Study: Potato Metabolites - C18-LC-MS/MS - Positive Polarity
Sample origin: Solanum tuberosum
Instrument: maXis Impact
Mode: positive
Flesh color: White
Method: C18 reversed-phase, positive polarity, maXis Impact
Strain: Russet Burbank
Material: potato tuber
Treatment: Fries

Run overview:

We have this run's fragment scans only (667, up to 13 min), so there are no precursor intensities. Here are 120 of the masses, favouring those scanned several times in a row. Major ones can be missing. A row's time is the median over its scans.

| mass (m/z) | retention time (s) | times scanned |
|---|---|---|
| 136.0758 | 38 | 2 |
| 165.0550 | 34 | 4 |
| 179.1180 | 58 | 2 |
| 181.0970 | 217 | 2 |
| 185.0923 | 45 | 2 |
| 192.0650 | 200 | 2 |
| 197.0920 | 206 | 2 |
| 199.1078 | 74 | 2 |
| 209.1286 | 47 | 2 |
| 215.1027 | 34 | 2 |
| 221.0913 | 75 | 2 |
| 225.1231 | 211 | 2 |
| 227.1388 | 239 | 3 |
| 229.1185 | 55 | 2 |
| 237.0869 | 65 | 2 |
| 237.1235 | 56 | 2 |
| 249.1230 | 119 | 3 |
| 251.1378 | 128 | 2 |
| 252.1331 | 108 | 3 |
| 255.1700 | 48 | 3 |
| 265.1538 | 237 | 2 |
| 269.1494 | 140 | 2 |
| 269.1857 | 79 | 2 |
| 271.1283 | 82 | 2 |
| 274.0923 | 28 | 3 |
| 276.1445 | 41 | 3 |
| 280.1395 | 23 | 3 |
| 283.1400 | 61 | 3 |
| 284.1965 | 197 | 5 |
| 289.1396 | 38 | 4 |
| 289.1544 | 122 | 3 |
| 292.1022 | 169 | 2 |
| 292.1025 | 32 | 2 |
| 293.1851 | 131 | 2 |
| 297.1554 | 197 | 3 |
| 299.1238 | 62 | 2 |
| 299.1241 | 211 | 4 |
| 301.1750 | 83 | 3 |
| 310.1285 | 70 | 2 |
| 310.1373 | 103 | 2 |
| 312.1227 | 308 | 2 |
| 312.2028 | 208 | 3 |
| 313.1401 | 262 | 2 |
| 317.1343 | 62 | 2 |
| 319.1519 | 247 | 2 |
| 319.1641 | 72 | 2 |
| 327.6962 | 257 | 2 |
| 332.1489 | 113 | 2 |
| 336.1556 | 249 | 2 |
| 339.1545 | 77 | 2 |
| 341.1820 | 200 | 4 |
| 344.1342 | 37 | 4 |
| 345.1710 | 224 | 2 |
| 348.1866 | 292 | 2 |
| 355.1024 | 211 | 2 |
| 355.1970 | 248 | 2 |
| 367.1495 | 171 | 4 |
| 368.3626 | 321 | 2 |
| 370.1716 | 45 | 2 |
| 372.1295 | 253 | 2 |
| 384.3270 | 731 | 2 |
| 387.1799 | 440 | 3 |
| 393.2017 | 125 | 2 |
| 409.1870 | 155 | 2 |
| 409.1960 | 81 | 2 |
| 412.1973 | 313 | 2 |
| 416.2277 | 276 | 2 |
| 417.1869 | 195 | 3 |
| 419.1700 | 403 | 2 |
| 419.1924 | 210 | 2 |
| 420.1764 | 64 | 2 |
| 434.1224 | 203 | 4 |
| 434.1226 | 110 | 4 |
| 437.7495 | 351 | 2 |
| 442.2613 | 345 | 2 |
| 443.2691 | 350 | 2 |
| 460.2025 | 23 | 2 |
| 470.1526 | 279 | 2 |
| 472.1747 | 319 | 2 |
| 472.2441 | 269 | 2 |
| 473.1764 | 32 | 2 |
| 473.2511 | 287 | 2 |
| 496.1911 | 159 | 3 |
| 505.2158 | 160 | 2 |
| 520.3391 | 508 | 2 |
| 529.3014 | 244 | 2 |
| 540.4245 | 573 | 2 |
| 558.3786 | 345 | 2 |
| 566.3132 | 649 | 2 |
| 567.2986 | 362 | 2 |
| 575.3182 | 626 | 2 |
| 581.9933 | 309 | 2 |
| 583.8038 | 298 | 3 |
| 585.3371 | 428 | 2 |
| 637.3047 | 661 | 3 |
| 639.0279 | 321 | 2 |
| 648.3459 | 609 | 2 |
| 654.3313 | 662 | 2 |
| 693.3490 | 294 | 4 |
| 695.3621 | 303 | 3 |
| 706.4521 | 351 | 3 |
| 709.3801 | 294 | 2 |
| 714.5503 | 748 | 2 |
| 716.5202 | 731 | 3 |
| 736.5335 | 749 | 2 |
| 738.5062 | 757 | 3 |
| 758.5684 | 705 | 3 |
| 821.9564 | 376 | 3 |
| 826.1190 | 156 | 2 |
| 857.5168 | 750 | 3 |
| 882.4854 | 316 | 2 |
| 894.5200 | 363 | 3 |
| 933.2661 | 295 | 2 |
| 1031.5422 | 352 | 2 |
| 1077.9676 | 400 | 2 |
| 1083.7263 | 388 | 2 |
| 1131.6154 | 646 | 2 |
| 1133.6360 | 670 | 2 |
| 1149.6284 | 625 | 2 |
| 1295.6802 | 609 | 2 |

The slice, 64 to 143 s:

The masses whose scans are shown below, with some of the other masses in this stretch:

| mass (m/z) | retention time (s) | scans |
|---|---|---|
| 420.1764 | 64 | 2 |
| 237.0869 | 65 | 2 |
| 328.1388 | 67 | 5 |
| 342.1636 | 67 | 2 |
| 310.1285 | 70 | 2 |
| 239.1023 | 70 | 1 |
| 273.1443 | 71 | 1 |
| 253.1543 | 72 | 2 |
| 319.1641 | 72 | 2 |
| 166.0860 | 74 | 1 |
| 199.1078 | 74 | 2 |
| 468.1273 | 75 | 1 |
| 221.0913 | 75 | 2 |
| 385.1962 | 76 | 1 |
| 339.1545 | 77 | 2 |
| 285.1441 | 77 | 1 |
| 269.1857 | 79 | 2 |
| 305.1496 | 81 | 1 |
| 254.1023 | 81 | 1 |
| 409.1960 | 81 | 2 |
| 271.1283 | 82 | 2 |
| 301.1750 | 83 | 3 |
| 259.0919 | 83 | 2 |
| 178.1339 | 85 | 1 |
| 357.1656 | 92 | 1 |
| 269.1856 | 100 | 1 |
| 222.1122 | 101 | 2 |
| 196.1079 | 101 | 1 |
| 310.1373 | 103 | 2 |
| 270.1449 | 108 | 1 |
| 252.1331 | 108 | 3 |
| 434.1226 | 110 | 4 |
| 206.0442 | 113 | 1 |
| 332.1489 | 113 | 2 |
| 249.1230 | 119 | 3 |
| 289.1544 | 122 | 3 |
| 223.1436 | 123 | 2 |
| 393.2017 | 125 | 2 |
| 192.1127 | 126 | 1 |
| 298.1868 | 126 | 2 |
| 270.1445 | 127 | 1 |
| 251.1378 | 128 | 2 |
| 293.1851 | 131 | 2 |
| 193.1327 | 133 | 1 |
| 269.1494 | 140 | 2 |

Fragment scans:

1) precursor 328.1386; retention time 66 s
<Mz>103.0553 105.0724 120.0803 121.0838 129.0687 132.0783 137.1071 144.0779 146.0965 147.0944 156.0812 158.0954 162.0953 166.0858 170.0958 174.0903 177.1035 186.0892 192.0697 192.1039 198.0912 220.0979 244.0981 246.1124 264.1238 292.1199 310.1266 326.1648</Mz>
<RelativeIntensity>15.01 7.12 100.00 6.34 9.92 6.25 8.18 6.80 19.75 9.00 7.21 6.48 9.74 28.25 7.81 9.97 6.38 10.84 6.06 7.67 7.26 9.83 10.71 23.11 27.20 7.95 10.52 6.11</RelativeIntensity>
C15H22NO7+; most likely C15H21NO7 as [M+H]+. No structure assigned.
Peak assignments:
m/z 310.1266 C15H20NO6+ (loss of H2O)
m/z 292.1199 C15H18NO5+ (loss of 2 H2O)
m/z 264.1238 C14H18NO4+ (loss of CH2O2 + H2O)
m/z 246.1124 C14H16NO3+
m/z 244.0981 C14H14NO3+
m/z 220.0979 C12H14NO3+ (loss of C3H8O4)
m/z 198.0912 C13H12NO+
m/z 174.0903 C11H12NO+ (loss of C4H10O6)
m/z 170.0958 C12H12N+
m/z 166.0858 C9H12NO2+ (loss of C6H10O5)
m/z 158.0954 C11H12N+ (loss of C4H10O7)
m/z 156.0812 C11H10N+
m/z 146.0965 C10H12N+ (loss of C5H10O7)
m/z 129.0687 C10H9+ (loss of C5H13NO7)
m/z 120.0803 C8H10N+
m/z 103.0553 C8H7+
Chance of each structure for C15H21NO7 [M+H]+:
O=CC(NC(Cc1ccccc1)C(=O)O)C(O)C(O)C(O)CO 0.22
something else 0.78

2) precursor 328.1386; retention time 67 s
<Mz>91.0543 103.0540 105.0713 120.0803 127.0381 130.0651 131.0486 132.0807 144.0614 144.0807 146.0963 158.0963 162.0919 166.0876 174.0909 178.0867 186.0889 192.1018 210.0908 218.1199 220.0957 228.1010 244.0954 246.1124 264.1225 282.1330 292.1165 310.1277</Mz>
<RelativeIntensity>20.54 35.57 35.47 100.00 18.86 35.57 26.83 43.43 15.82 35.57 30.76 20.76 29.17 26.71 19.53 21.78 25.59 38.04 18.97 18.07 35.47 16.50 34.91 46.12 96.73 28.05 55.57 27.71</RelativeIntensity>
C15H22NO7+; most likely C15H21NO7 as [M+H]+. No structure assigned. Class: Carboxylic acids and derivatives.
Peak assignments:
m/z 310.1277 C15H20NO6+ (loss of H2O)
m/z 292.1165 C15H18NO5+ (loss of 2 H2O)
m/z 282.1330 C14H20NO5+ (loss of CH2O2)
m/z 264.1225 C14H18NO4+ (loss of CH2O2 + H2O)
m/z 246.1124 C14H16NO3+
m/z 244.0954 C14H14NO3+
m/z 228.1010 C14H14NO2+
m/z 220.0957 C12H14NO3+ (loss of C3H8O4)
m/z 210.0908 C14H12NO+
m/z 192.1018 C11H14NO2+ (loss of C4H8O5)
m/z 178.0867 C10H12NO2+ (loss of C5H10O5)
m/z 174.0909 C11H12NO+ (loss of C4H10O6)
m/z 162.0919 C10H12NO+ (loss of C5H10O6)
m/z 158.0963 C11H12N+ (loss of C4H10O7)
m/z 146.0963 C10H12N+ (loss of C5H10O7)
m/z 144.0807 C10H10N+ (loss of C5H12O7)
m/z 132.0807 C9H10N+ (loss of C6H12O7)
m/z 131.0486 C9H7O+ (loss of C6H15NO6)
m/z 130.0651 C9H8N+ (loss of C6H14O7)
m/z 127.0381 C6H7O3+
m/z 120.0803 C8H10N+
m/z 103.0540 C8H7+
m/z 91.0543 C7H7+
Chance of each structure for C15H21NO7 [M+H]+:
O=CC(NC(Cc1ccccc1)C(=O)O)C(O)C(O)C(O)CO 0.09
NC(Cc1ccccc1)C(=O)OCC1OC(O)(CO)C(O)C1O 0.03
something else 0.88

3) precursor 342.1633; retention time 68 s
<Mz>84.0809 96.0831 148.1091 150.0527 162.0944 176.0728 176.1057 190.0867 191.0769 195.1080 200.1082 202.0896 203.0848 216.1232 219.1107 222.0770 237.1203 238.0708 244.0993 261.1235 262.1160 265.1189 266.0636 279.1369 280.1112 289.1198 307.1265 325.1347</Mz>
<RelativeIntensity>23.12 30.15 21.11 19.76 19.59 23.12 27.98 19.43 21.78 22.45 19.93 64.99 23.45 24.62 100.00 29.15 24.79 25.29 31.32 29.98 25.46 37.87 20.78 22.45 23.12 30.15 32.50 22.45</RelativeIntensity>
Precursor loses H2O + NH3 to 307.1265. Small ions: 84.0809 C5H10N+. Possible markers: 84.0809 (lysine or pipecolate immonium). No formula scored well. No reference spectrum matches.

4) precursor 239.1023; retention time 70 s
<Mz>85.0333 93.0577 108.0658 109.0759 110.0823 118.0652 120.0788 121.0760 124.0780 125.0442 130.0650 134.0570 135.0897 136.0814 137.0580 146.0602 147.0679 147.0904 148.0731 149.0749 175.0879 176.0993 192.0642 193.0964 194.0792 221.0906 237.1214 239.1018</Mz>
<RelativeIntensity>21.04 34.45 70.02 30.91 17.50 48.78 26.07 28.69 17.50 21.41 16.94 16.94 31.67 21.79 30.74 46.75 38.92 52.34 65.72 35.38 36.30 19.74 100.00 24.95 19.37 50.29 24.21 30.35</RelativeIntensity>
The ion is C11H15N2O4+.
Peak assignments:
m/z 239.1018 C11H15N2O4+ precursor
m/z 221.0906 C11H13N2O3+ (loss of H2O)
m/z 193.0964 C10H13N2O2+ (loss of CH2O2)
m/z 192.0642 C10H10NO3+ (loss of CH5NO)
m/z 175.0879 C10H11N2O+ (loss of CH2O2 + H2O)
m/z 147.0679 C9H9NO+•
m/z 146.0602 C9H8NO+ (loss of C2H7NO3)
m/z 130.0650 C9H8N+ (loss of C2H7NO4)
m/z 121.0760 C7H9N2+ (loss of C4H6O4)
m/z 118.0652 C8H8N+ (loss of C3H7NO4)
m/z 109.0759 C6H9N2+ (loss of C5H6O4)
m/z 108.0658 C3H10NO3+ (loss of C8H5NO)
m/z 93.0577 C6H7N+•

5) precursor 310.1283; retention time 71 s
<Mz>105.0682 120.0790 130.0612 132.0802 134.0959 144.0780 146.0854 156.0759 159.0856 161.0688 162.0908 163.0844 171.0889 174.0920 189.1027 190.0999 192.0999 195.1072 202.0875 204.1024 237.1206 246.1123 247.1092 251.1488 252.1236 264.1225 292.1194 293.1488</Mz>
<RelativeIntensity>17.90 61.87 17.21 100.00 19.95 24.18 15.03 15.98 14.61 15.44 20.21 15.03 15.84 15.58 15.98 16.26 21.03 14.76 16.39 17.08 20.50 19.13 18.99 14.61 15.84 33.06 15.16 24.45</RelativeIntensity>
Comes out with scan 1, and together they fit one molecule, C15H21NO7, as [M+H]+ there and [M+H-H2O]+ here. The ion is then C15H20NO6+.
Peak assignments:
m/z 292.1194 C15H18NO5+ (loss of H2O)
m/z 264.1225 C14H18NO4+ (loss of CH2O2)
m/z 252.1236 C13H18NO4+ (loss of C2H2O2)
m/z 246.1123 C14H16NO3+ (loss of CH2O2 + H2O)
m/z 204.1024 C12H14NO2+ (loss of C3H6O4)
m/z 202.0875 C12H12NO2+ (loss of C3H8O4)
m/z 190.0999 C12H14O2+•
m/z 174.0920 C11H12NO+ (loss of C4H8O5)
m/z 162.0908 C10H12NO+ (loss of C5H8O5)
m/z 134.0959 C9H12N+ (loss of C6H8O6)
m/z 132.0802 C9H10N+ (loss of C6H10O6)

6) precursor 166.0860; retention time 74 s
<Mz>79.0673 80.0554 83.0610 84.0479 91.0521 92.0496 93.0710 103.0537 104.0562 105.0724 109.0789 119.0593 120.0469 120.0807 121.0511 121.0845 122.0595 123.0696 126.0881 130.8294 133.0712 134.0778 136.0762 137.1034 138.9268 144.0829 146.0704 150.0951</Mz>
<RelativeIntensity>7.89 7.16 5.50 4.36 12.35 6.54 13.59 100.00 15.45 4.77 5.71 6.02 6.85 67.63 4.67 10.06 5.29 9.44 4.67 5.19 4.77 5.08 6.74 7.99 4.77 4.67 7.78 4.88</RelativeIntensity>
The ion is C9H12NO2+.
Peak assignments:
m/z 136.0762 C8H10NO+ (loss of CH2O)
m/z 122.0595 C7H8NO+ (loss of C2H4O)
m/z 120.0807 C8H10N+ (loss of CH2O2)
m/z 103.0537 C8H7+ (loss of CH5NO2)
m/z 93.0710 C7H9+ (loss of C2H3NO2)
m/z 92.0496 C6H6N+ (loss of C3H6O2)
Chance of each structure for C9H11NO2 [M+H]+:
Phenylalanine, NC(Cc1ccccc1)C(=O)O 0.11
something else 0.89

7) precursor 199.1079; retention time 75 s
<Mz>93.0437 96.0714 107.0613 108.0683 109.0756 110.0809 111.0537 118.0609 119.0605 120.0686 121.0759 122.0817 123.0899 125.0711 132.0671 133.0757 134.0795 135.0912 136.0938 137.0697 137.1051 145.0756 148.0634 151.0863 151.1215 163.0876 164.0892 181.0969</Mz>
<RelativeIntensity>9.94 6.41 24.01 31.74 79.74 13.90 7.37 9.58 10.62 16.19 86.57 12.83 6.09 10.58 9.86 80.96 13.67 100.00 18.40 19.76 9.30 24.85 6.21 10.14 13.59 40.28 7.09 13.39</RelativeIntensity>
The ion is C9H15N2O3+. Class: Diazines.
Peak assignments:
m/z 181.0969 C9H13N2O2+ (loss of H2O)
m/z 163.0876 C9H11N2O+ (loss of 2 H2O)
m/z 151.0863 C8H11N2O+ (loss of CH4O2)
m/z 145.0756 C9H9N2+ (loss of 3 H2O)
m/z 137.0697 C7H9N2O+ (loss of C2H6O2)
m/z 135.0912 C8H11N2+ (loss of CH2O2 + H2O)
m/z 133.0757 C8H9N2+
m/z 125.0711 C6H9N2O+ (loss of C3H6O2)
m/z 121.0759 C7H9N2+ (loss of C2H6O3)
m/z 120.0686 C7H8N2+•
m/z 119.0605 C7H7N2+
m/z 109.0756 C6H9N2+ (loss of C3H6O3)
m/z 108.0683 C6H8N2+•
m/z 107.0613 C6H7N2+ (loss of C3H8O3)
m/z 93.0437 C5H5N2+ (loss of C4H10O3)

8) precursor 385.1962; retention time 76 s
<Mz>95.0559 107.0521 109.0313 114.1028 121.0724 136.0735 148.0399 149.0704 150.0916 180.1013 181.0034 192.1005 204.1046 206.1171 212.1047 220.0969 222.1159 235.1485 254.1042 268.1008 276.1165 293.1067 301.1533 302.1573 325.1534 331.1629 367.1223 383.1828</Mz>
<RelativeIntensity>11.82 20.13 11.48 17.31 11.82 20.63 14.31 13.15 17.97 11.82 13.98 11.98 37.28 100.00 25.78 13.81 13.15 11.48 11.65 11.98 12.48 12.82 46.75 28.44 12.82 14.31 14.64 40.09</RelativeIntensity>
Precursor loses 3 H2O to 331.1629. No formula scored well. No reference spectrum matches.

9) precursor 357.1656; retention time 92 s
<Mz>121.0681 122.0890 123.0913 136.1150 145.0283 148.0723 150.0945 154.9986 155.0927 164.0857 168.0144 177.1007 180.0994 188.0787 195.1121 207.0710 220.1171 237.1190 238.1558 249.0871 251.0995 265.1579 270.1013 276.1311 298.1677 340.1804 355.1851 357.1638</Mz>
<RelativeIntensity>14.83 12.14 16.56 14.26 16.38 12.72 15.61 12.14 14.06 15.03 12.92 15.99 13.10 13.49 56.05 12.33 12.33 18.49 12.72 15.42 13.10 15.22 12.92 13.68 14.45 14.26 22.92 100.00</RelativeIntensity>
Precursor loses C6H10O5 to 195.1121, C6H12O6 to 177.1007. Small ions: 123.0913 C7H11N2+. No formula scored well. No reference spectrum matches.

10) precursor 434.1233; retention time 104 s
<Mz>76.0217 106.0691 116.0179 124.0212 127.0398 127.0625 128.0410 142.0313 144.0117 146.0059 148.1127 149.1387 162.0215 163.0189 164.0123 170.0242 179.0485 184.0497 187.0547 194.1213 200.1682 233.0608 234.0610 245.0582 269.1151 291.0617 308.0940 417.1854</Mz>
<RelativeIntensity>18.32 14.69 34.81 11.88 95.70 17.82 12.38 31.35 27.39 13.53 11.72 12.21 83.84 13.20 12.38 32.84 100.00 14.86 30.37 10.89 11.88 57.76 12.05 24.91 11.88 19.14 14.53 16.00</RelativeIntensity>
C16H24N3O9S+; most likely C16H23N3O9S as [M+H]+. No structure assigned. Class: Carboxylic acids and derivatives.
Peak assignments:
m/z 308.0940 C15H18NO4S+ (loss of CH6N2O5)
m/z 291.0617 C13H11N2O6+
m/z 245.0582 C9H13N2O4S+ (loss of C7H11NO5)
m/z 234.0610 C8H12NO7+
m/z 194.1213 C8H20NO2S+
m/z 184.0497 C10H6N3O+
m/z 162.0215 C5H8NO3S+
m/z 148.1127 C10H14N+
m/z 144.0117 C5H6NO2S+
m/z 142.0313 C6H8NOS+
m/z 127.0398 C6H7O3+
m/z 124.0212 C6H6NS+
m/z 106.0691 C4H12NS+
m/z 76.0217 C2H6NS+

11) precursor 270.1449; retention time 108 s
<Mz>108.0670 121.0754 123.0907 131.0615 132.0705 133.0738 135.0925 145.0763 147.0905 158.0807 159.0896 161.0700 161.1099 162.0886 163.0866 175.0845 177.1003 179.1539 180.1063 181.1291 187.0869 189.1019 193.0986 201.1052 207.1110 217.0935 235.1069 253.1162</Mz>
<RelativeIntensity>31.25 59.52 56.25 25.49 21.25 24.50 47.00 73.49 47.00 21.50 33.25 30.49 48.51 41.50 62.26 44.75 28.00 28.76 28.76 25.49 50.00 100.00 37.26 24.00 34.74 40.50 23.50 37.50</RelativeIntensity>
The ion is C12H20N3O4+.
Peak assignments:
m/z 235.1069 C12H15N2O3+ (loss of H2O + NH3)
m/z 193.0986 C10H13N2O2+ (loss of C2H7NO2)
m/z 189.1019 C11H13N2O+
m/z 187.0869 C11H11N2O+
m/z 179.1539 C11H19N2+ (loss of CHNO4)
m/z 163.0866 C9H11N2O+ (loss of C3H9NO3)
m/z 161.0700 C9H9N2O+
m/z 158.0807 C7H12NO3+ (loss of C5H8N2O)
m/z 147.0905 C9H11N2+ (loss of C3H9NO4)
m/z 145.0763 C9H9N2+
m/z 135.0925 C8H11N2+ (loss of C4H9NO4)
m/z 131.0615 C8H7N2+
m/z 123.0907 C7H11N2+ (loss of C5H9NO4)
m/z 121.0754 C7H9N2+ (loss of C5H11NO4)
m/z 108.0670 C6H8N2+•

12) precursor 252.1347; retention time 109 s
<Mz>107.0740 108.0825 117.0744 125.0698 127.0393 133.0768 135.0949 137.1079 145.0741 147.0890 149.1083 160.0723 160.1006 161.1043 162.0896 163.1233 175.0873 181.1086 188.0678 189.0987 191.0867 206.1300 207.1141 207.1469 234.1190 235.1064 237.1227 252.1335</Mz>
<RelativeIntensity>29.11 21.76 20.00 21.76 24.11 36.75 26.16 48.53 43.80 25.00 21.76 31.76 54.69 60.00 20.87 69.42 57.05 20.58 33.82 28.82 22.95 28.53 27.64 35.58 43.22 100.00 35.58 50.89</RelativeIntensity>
C12H18N3O3+; most likely C12H17N3O3 as [M+H]+. No structure assigned.
Peak assignments:
m/z 252.1335 C12H18N3O3+ precursor
m/z 235.1064 C12H15N2O3+ (loss of NH3)
m/z 207.1141 C11H15N2O2+ (loss of CH3NO)
m/z 206.1300 C11H16N3O+ (loss of CH2O2)
m/z 181.1086 C10H15NO2+•
m/z 175.0873 C10H11N2O+ (loss of C2H7NO2)
m/z 163.1233 C10H15N2+ (loss of C2H3NO3)
m/z 160.1006 C10H12N2+•
m/z 160.0723 C5H10N3O3+ (loss of C7H8)
m/z 149.1083 C9H13N2+ (loss of C3H5NO3)
m/z 137.1079 C8H13N2+ (loss of C4H5NO3)
m/z 133.0768 C8H9N2+ (loss of C4H9NO3)
m/z 127.0393 C6H7O3+ (loss of C6H11N3)
m/z 125.0698 C6H9N2O+ (loss of C6H9NO2)
m/z 107.0740 C7H9N+•
Chance of each structure for C12H17N3O3 [M+H]+:
CCc1nc(CCC(=O)O)cnc1CCC(N)=O (in silico) 0.11
something else 0.89

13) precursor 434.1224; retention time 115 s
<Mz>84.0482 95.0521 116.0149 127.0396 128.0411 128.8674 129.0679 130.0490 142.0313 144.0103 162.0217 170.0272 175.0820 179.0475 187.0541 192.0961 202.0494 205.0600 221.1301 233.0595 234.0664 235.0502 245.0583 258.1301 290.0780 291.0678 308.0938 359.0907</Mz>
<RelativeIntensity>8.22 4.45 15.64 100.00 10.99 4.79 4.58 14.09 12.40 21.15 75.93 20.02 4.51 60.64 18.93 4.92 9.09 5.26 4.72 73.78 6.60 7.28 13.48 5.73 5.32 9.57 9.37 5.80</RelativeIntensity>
C16H24N3O9S+; most likely C16H23N3O9S as [M+H]+. No structure assigned. Class: Carboxylic acids and derivatives.
Peak assignments:
m/z 359.0907 C14H19N2O7S+ (loss of C2H5NO2)
m/z 308.0938 C15H18NO4S+ (loss of CH6N2O5)
m/z 291.0678 C15H15O4S+
m/z 290.0780 C13H12N3O5+
m/z 245.0583 C9H13N2O4S+ (loss of C7H11NO5)
m/z 234.0664 C14H8N3O+
m/z 205.0600 C10H9N2O3+
m/z 179.0475 C5H11N2O3S+
m/z 170.0272 C7H8NO2S+
m/z 162.0217 C5H8NO3S+
m/z 144.0103 C5H6NO2S+
m/z 142.0313 C6H8NOS+
m/z 130.0490 C5H8NO3+
m/z 127.0396 C6H7O3+

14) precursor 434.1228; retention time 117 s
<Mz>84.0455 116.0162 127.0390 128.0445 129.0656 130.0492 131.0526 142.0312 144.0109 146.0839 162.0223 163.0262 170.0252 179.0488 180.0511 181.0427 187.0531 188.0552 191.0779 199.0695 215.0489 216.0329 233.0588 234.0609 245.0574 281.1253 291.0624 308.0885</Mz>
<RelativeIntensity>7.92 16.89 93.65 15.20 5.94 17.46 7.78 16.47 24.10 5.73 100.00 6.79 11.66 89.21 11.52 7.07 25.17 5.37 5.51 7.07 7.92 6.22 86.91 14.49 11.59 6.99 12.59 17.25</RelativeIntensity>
C16H24N3O9S+; most likely C16H23N3O9S as [M+H]+. No structure assigned. Class: Carboxylic acids and derivatives.
Peak assignments:
m/z 308.0885 C13H14N3O6+
m/z 245.0574 C9H13N2O4S+ (loss of C7H11NO5)
m/z 216.0329 C8H10NO4S+
m/z 181.0427 C8H9N2OS+
m/z 162.0223 C5H8NO3S+
m/z 144.0109 C5H6NO2S+
m/z 142.0312 C6H8NOS+
m/z 130.0492 C5H8NO3+
m/z 129.0656 C5H9N2O2+
m/z 127.0390 C6H7O3+
m/z 116.0162 C4H6NOS+
m/z 84.0455 C4H6NO+

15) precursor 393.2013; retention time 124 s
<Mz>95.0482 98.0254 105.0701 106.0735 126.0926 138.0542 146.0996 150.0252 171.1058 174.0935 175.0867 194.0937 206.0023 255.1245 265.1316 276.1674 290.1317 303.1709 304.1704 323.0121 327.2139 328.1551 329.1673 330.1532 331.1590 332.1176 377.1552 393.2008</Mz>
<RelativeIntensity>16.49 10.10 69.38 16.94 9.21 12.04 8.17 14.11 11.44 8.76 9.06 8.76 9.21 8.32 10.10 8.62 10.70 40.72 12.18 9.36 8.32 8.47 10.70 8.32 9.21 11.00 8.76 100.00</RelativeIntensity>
Small ions: 105.0701 C8H9+. No formula scored well. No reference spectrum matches.

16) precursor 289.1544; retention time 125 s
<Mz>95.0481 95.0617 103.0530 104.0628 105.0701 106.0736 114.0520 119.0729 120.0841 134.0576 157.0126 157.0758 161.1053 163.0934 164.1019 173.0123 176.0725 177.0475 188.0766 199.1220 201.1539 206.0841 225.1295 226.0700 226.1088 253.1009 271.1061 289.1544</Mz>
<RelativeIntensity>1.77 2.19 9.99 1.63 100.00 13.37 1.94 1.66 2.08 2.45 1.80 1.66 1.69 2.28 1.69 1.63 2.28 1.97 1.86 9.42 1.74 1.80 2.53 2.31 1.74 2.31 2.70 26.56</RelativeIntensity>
The ion is C16H21N2O3+.
Peak assignments:
m/z 289.1544 C16H21N2O3+ precursor
m/z 199.1220 C13H15N2+ (loss of C3H6O3)
m/z 105.0701 C8H9+ (loss of C8H12N2O3)
m/z 103.0530 C8H7+ (loss of C8H14N2O3)

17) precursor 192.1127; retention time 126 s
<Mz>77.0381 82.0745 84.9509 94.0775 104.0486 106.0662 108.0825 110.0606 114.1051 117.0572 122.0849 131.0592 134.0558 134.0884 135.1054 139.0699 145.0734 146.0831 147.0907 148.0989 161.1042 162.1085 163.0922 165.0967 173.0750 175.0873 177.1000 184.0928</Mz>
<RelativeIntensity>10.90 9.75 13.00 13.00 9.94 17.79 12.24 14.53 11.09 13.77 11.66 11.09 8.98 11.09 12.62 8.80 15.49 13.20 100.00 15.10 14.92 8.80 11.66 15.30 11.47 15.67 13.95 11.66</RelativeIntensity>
C10H14N3O+; most likely C10H13N3O as [M+H]+. No structure assigned.
Peak assignments:
m/z 175.0873 C10H11N2O+ (loss of NH3)
m/z 148.0989 C9H12N2+•
m/z 147.0907 C9H11N2+ (loss of CH3NO)
m/z 146.0831 C9H10N2+•
m/z 135.1054 C9H13N+•
m/z 131.0592 C8H7N2+ (loss of C2H7NO)
m/z 122.0849 C7H10N2+•
m/z 117.0572 C8H7N+•
m/z 110.0606 C6H8NO+ (loss of C4H6N2)
m/z 106.0662 C7H8N+ (loss of C3H6N2O)
m/z 104.0486 C7H6N+ (loss of C3H8N2O)
m/z 77.0381 C6H5+ (loss of C4H9N3O)
Chance of each structure for C10H13N3O [M+H]+:
4-(6-amino-5-methyl-3-pyridinyl)but-3-enamide, Cc1cc(C=CCC(N)=O)cnc1N 0.04
4-(3-amino-4-methyl-2-pyridinyl)but-3-enamide, Cc1ccnc(C=CCC(N)=O)c1N 0.03
2,4-dimethyl-1-nitroso-2,3-dihydroquinoxaline, CC1CN(C)c2ccccc2N1N=O 0.03
something else 0.90

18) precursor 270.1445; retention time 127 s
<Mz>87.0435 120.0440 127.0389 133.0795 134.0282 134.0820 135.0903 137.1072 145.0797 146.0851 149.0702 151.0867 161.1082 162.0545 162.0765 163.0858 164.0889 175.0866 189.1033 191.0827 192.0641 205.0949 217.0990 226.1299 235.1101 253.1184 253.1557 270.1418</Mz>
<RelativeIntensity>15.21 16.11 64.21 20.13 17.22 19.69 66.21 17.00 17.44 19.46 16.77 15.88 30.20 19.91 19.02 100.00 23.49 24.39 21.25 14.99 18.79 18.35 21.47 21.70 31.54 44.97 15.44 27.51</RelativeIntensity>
Tentative composition C12H20N3O4+.
Peak assignments:
m/z 270.1418 C12H20N3O4+ precursor
m/z 253.1184 C12H17N2O4+ (loss of NH3)
m/z 226.1299 C11H18N2O3+•
m/z 192.0641 C10H10NO3+
m/z 191.0827 C10H11N2O2+
m/z 189.1033 C11H13N2O+
m/z 175.0866 C10H11N2O+
m/z 163.0858 C9H11N2O+ (loss of C3H9NO3)
m/z 162.0765 C6H12NO4+ (loss of C6H8N2)
m/z 162.0545 C9H8NO2+
m/z 161.1082 C10H13N2+ (loss of C2H7NO4)
m/z 151.0867 C8H11N2O+ (loss of C4H9NO3)
m/z 149.0702 C8H9N2O+ (loss of C4H11NO3)
m/z 137.1072 C8H13N2+ (loss of C4H7NO4)
m/z 134.0820 C5H12NO3+ (loss of C7H8N2O)
m/z 127.0389 C6H7O3+ (loss of C6H13N3O)
m/z 120.0440 C7H6NO+ (loss of C5H14N2O3)
m/z 87.0435 C4H7O2+ (loss of C8H13N3O2)

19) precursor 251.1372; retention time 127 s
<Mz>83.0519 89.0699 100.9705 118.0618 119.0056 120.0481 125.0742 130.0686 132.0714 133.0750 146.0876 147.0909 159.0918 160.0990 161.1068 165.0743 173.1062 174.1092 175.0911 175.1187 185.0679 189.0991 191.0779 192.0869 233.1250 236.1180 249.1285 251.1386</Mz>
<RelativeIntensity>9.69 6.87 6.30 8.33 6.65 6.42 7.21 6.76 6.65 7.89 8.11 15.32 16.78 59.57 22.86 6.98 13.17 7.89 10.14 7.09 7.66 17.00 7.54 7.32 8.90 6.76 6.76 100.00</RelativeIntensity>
Tentative composition C13H19N2O3+. A better scan would help confirm this.

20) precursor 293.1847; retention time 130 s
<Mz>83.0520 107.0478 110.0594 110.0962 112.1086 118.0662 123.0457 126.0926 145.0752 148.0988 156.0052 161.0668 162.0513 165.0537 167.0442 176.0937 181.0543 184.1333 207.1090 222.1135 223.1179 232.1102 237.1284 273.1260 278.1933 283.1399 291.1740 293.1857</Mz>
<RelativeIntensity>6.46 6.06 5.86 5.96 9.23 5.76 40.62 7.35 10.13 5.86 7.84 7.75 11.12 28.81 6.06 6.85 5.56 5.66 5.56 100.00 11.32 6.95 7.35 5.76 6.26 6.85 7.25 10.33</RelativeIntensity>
Small ions: 110.0962 C7H12N+. No formula scored well. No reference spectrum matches.

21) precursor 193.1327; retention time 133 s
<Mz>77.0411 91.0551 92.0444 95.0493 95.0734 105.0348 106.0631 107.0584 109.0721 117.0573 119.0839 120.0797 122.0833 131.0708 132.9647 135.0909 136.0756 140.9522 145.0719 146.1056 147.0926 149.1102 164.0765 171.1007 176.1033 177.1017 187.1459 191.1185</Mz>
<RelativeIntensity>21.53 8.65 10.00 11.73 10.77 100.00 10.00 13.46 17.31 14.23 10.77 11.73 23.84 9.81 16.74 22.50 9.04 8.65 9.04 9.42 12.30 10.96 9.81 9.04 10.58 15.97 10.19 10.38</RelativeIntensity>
C11H17N2O+; most likely C11H16N2O as [M+H]+. No structure assigned.

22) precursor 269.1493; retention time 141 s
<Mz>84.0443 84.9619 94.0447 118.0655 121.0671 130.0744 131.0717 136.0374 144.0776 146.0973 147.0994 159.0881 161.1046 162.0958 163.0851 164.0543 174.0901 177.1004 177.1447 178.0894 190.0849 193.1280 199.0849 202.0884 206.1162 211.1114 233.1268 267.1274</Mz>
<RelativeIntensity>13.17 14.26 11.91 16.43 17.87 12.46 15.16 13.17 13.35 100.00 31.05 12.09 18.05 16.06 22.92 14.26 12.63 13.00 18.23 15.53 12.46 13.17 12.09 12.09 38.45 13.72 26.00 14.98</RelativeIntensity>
Tentative composition C13H21N2O4+.
Peak assignments:
m/z 233.1268 C13H17N2O2+ (loss of 2 H2O)
m/z 206.1162 C12H16NO2+ (loss of CH5NO2)
m/z 199.0849 C9H13NO4+•
m/z 190.0849 C11H12NO2+
m/z 174.0901 C11H12NO+
m/z 146.0973 C10H12N+ (loss of C3H9NO4)
m/z 131.0717 C9H9N+•
m/z 118.0655 C8H8N+ (loss of C5H13NO4)
m/z 84.0443 C4H6NO+ (loss of C9H15NO3)
Chance of each structure for C13H20N2O4 [M+H]+:
Dihydroxymelphalan, NC(Cc1ccc(N(CCO)CCO)cc1)C(=O)O 0.31
something else 0.69

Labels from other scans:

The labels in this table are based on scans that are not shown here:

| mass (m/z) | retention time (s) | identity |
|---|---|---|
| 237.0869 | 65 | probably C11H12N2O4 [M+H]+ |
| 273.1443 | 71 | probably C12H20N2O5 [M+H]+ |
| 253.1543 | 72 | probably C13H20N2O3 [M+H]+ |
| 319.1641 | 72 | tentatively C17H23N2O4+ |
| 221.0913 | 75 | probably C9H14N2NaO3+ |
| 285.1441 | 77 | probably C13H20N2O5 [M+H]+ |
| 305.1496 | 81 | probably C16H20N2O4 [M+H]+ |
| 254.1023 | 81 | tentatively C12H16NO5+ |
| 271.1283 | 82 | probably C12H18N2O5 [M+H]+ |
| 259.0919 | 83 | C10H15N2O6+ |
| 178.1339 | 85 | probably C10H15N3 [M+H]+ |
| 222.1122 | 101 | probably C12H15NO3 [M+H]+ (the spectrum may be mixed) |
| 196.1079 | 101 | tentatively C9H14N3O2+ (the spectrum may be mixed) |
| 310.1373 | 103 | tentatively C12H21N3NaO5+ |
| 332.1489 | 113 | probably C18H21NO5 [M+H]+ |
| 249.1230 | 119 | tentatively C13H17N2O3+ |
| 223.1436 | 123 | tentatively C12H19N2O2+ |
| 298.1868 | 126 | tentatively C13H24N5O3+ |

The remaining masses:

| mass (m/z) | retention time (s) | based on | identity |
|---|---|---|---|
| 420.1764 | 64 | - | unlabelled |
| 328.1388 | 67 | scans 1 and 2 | probably C15H21NO7 [M+H]+ |
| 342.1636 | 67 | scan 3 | unlabelled |
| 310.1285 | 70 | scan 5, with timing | probably [M+H-H2O]+ of the molecule that gives 328.1388 (C15H21NO7) |
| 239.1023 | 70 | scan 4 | C11H15N2O4+ |
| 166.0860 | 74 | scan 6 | C9H12NO2+ |
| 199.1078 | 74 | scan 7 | C9H15N2O3+ |
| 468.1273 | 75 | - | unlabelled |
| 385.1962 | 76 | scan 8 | unlabelled |
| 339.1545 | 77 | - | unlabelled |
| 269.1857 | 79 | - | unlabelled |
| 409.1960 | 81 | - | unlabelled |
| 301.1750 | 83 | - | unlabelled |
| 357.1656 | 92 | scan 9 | unlabelled |
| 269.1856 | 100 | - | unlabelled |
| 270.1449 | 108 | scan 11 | C12H20N3O4+ |
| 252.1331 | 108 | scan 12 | probably C12H17N3O3 [M+H]+ |
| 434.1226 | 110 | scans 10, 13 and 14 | probably C16H23N3O9S [M+H]+ |
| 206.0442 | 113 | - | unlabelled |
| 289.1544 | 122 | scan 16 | C16H21N2O3+ |
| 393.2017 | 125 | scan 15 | unlabelled |
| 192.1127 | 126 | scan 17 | probably C10H13N3O [M+H]+ |
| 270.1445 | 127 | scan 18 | tentatively C12H20N3O4+ |
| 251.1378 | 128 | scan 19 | tentatively C13H19N2O3+ |
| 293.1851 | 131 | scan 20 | unlabelled |
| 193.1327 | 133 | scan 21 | probably C11H16N2O [M+H]+ |
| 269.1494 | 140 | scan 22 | tentatively C13H21N2O4+ |

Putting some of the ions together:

- At 67 s, 2 masses probably come from one molecule, C15H21NO7: 328.1388 [M+H]+ and 310.1285 [M+H-H2O]+.